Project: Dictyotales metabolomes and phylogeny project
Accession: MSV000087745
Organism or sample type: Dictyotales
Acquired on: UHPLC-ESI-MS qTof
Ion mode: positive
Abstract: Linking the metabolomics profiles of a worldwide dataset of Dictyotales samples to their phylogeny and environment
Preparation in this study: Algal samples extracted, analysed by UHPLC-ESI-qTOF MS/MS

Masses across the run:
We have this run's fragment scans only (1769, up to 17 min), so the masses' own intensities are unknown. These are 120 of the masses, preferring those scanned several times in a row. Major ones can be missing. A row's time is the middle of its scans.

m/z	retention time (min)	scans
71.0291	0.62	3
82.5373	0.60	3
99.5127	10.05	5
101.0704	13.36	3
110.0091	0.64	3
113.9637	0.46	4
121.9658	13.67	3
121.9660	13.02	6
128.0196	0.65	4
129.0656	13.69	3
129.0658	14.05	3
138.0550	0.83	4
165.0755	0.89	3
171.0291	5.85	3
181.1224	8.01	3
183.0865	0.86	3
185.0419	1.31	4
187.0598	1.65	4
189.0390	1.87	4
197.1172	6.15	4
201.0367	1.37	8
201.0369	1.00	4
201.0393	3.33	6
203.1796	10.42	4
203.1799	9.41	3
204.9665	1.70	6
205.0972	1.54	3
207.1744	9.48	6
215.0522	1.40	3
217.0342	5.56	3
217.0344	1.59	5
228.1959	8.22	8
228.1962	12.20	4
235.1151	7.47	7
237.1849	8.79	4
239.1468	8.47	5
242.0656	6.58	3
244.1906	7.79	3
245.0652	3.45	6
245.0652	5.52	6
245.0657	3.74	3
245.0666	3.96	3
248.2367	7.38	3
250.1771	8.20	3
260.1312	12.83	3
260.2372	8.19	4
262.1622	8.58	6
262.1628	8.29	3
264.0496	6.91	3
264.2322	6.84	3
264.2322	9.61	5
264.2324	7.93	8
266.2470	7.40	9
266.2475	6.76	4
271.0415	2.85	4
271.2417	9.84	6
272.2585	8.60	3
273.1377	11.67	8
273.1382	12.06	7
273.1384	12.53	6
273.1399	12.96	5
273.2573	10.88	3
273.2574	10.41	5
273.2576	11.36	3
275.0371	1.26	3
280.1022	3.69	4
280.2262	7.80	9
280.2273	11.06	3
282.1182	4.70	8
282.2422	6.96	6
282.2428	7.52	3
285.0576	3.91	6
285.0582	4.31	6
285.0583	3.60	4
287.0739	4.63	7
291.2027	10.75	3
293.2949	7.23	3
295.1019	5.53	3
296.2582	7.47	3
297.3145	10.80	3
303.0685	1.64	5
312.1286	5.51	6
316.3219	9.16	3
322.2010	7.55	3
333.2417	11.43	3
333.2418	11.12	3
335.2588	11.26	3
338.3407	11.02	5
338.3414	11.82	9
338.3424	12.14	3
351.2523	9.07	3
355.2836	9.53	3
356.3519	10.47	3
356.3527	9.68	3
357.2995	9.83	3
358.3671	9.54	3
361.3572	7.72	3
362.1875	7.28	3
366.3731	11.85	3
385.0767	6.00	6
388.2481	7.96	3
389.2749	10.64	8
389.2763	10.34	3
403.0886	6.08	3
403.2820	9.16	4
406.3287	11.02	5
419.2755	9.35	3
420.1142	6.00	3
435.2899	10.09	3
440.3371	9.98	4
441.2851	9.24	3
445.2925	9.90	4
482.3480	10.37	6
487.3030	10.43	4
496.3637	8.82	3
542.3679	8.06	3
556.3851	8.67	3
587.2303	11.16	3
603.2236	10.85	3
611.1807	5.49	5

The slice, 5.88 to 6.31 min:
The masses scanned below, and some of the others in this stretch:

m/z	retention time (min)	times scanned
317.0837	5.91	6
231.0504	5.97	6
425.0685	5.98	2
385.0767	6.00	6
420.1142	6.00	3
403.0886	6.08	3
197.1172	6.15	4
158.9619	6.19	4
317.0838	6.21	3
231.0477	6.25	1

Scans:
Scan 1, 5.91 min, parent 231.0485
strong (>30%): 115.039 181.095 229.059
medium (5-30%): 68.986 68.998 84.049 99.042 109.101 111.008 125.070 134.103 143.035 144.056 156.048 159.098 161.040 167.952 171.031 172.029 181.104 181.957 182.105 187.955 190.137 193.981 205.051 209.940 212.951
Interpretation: Tentative composition C9H11O7+. The call may need more than this one scan. Much of the strong signal is not assigned to this ion.

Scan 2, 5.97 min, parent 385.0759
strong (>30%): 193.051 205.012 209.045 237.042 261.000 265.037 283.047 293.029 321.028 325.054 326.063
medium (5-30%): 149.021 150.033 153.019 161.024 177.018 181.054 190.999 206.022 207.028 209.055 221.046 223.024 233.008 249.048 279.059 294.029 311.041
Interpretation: Precursor loses C2H4O2 to 325.054, C6H10O5 to 223.024, C6H8O6 to 209.045, C6H12O6 to 205.012. No confident formula. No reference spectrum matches.

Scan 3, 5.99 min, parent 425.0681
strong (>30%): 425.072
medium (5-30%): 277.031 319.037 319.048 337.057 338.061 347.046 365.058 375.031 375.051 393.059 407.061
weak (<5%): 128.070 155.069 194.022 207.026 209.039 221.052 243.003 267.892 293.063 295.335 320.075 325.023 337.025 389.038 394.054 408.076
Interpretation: Tentative formulas, best first: C19H16ClF2N2O5+ 0.08. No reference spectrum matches.

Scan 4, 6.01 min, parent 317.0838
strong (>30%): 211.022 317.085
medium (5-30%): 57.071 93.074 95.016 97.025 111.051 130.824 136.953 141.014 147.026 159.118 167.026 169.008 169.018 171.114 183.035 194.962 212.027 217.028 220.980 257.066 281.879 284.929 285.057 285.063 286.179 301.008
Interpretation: Tentative composition C11H18NaO9+. Estimated probability 0.61.
Peak assignments:
- 97.025 = C3H6NaO2+
- 147.026 = C3H8NaO5+
- 211.022 = C7H8NaO6+
- 257.066 = C11H13O7+
- 285.057 = C10H14NaO8+ loss of CH4O
- 317.085 = precursor

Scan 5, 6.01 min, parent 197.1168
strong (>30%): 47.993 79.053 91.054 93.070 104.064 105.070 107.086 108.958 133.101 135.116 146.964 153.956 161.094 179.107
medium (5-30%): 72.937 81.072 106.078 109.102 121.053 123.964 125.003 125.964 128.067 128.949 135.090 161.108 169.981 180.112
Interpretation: Composition C11H17O3+; not identified further. A better scan would help confirm this.

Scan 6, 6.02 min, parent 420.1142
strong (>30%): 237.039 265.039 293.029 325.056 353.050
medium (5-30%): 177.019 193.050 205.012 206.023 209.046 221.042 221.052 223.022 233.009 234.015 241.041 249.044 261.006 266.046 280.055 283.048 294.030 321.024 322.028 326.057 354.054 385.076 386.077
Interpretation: Precursor loses H2O + NH3 to 385.076. No confident formula. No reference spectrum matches.

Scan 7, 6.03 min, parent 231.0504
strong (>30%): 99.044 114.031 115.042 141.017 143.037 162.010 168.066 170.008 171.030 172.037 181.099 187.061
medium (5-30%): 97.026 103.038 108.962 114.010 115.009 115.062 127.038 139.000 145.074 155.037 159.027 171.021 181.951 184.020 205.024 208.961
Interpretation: Tentative composition C9H11O7+. The call may need more than this one scan. Much of the strong signal is not assigned to this ion.

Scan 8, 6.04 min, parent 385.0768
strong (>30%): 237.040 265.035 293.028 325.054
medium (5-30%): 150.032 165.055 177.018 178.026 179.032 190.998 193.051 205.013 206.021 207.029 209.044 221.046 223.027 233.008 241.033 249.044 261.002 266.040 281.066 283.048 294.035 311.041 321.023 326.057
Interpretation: Tentative composition C16H17O11+. Estimated probability 0.59.
Peak assignments:
- 165.055 = C9H9O3+
- 177.018 = C9H5O4+
- 206.021 = C10H6O5+•
- 207.029 = C10H7O5+
- 209.044 = C10H9O5+
- 237.040 = C11H9O6+
- 241.033 = C10H9O7+
- 265.035 = C12H9O7+
- 281.066 = C13H13O7+
- 293.028 = C13H9O8+ loss of C3H8O3
- 321.023 = C14H9O9+
- 325.054 = C14H13O9+ loss of C2H4O2

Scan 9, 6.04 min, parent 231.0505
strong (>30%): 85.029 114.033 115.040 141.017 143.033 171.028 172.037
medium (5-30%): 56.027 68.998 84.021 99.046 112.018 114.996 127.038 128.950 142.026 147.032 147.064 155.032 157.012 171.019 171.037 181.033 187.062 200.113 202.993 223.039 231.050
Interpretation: Tentative composition C9H11O7+. The call may need more than this one scan.

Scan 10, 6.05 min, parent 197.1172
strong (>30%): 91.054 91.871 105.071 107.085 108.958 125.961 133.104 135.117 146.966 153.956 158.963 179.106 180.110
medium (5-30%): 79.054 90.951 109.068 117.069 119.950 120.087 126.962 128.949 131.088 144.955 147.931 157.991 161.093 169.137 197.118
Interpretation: [M+H]+ of C11H16O3; best candidate, uncertain: Loliolide, CC1(C)CC(O)CC2(C)OC(=O)C=C12. Much of the strong signal is not assigned to this ion.

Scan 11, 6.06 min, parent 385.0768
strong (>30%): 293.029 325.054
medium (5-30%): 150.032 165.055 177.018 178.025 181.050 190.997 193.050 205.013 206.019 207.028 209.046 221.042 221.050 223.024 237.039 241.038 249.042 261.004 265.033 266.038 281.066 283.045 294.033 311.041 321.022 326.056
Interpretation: Tentative composition C16H17O11+. Estimated probability 0.59.
Peak assignments:
- 165.055 = C9H9O3+
- 177.018 = C9H5O4+
- 178.025 = C9H6O4+•
- 193.050 = C10H9O4+
- 207.028 = C10H7O5+
- 223.024 = C10H7O6+
- 237.039 = C11H9O6+
- 265.033 = C12H9O7+
- 281.066 = C13H13O7+
- 283.045 = C12H11O8+
- 293.029 = C13H9O8+ loss of C3H8O3
- 311.041 = C13H11O9+ loss of C3H6O2
- 321.022 = C14H9O9+
- 325.054 = C14H13O9+ loss of C2H4O2

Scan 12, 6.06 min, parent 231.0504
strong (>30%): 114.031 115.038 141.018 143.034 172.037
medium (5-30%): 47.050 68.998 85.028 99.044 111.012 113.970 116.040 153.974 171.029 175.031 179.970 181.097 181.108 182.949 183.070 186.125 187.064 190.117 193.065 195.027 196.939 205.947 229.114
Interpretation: Tentative composition C9H11O7+. The call may need more than this one scan. Estimated probability 0.81.
Peak assignments:
- 68.998 = C3HO2+
- 85.028 = C4H5O2+
- 99.044 = C5H7O2+
- 115.038 = C5H7O3+
- 141.018 = C6H5O4+ loss of C3H6O3
- 143.034 = C6H7O4+ loss of C3H4O3
- 171.029 = C7H7O5+ loss of C2H4O2
- 172.037 = C7H8O5+•
- 195.027 = C9H7O5+ loss of 2 H2O

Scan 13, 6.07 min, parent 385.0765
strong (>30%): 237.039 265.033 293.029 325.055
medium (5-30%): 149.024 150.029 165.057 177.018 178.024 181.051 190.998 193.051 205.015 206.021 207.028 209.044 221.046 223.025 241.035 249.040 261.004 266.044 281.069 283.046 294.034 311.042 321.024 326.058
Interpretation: Tentative composition C16H17O11+. Estimated probability 0.59.
Peak assignments:
- 177.018 = C9H5O4+
- 207.028 = C10H7O5+
- 209.044 = C10H9O5+
- 237.039 = C11H9O6+
- 249.040 = C12H9O6+
- 265.033 = C12H9O7+
- 283.046 = C12H11O8+
- 293.029 = C13H9O8+ loss of C3H8O3
- 321.024 = C14H9O9+
- 325.055 = C14H13O9+ loss of C2H4O2

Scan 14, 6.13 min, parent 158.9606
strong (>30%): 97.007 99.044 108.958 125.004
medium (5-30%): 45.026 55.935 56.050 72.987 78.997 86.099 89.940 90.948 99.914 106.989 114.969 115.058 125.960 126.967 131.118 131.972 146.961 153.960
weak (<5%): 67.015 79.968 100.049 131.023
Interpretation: Reads as iron adduct ion (FeC3H5NO3+). Estimated probability 0.96.

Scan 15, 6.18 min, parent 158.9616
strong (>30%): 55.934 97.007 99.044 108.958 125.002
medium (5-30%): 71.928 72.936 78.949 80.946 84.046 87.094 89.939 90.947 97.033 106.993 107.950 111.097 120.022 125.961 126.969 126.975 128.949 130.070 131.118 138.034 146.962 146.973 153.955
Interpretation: Likely salt cluster ion. Estimated probability 0.96.

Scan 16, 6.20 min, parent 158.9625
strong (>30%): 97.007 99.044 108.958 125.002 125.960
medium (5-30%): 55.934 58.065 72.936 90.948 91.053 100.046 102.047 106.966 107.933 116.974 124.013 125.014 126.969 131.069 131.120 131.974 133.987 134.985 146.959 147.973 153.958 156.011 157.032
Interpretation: Likely salt cluster ion. Estimated probability 0.80.

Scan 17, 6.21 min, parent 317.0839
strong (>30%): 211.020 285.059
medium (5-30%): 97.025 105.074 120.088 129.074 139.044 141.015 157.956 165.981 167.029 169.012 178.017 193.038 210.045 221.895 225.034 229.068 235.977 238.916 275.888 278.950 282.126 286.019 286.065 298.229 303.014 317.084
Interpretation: Tentative composition C11H18NaO9+. Estimated probability 0.52.
Peak assignments:
- 97.025 = C3H6NaO2+
- 169.012 = C7H5O5+
- 211.020 = C7H8NaO6+
- 229.068 = C8H14NaO6+ loss of C3H4O3
- 285.059 = C10H14NaO8+ loss of CH4O
- 317.084 = precursor

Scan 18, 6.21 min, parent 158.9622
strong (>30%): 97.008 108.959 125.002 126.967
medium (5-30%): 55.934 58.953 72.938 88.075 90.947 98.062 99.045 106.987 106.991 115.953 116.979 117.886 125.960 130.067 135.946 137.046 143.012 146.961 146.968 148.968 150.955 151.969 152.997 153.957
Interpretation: Likely salt cluster ion. Estimated probability 0.80.

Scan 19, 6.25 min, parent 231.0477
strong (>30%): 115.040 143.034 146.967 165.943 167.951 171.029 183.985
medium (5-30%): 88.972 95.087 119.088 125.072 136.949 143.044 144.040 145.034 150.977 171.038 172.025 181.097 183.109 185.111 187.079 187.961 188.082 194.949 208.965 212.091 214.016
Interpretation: No confident formula. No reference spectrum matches.

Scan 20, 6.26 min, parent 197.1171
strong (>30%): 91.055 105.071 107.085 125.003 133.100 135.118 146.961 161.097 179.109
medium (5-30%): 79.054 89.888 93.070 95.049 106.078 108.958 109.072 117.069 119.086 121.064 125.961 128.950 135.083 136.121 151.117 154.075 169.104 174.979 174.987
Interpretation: Composition C11H17O3+; not identified further. A better scan would help confirm this.

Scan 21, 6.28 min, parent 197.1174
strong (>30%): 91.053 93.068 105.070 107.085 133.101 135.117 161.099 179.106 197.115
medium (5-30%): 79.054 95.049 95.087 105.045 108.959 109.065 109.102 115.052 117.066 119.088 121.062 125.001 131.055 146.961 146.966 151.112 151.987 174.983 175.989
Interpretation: C11H17O3+; most likely C11H16O3 as [M+H]+. No structure assigned. Estimated probability 0.96.
Chance of each structure for C11H16O3 [M+H]+:
- Loliolide, CC1(C)CC(O)CC2(C)OC(=O)C=C12 (0.48)
- 2-hydroxy-8-methyl-10-oxatricyclo[5.4.0.04,8]undecan-9-one, CC12C(=O)OCC3C(O)CC1CCC32 (0.08)
- 8-hydroxy-5,5-dimethyl-4-oxatricyclo[5.2.1.02,6]decan-3-one, CC1(C)OC(=O)C2C3CC(O)C(C3)C21 (0.06)
- CC(C)(O)C1C2CC3OC(=O)C1C3C2 (0.03)
- something else (0.35)
Peak assignments:
- 79.054 = C6H7+
- 91.053 = C7H7+
- 95.049 = C6H7O+
- 105.070 = C8H9+ loss of C3H8O3
- 107.085 = C8H11+ loss of C3H6O3
- 109.065 = C7H9O+ loss of C4H8O2
- 109.102 = C8H13+ loss of C3H4O3
- 133.101 = C10H13+ loss of CH2O2 + H2O
- 135.117 = C10H15+ loss of CH2O3
- 151.112 = C10H15O+ loss of CH2O2
- 179.106 = C11H15O2+ loss of H2O
- 197.115 = precursor

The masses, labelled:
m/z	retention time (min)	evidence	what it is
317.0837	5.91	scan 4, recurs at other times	tentatively C11H18NaO9+ (perhaps background, or a peak's tail)
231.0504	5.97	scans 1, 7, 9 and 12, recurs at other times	tentatively C9H11O7+ (the spectrum may be mixed) (perhaps background, or a peak's tail)
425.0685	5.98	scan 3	unlabelled
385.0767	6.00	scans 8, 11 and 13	tentatively C16H17O11+
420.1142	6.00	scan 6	unlabelled
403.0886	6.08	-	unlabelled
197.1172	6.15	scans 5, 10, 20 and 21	tentatively Loliolide, C11H16O3 [M+H]+ (the spectrum may be mixed)
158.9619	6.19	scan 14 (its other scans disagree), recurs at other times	probably an iron adduct ion (perhaps background, or a peak's tail)
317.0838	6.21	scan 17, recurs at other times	tentatively C11H18NaO9+ (perhaps background, or a peak's tail)
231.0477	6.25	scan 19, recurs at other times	unlabelled (perhaps background, or a peak's tail)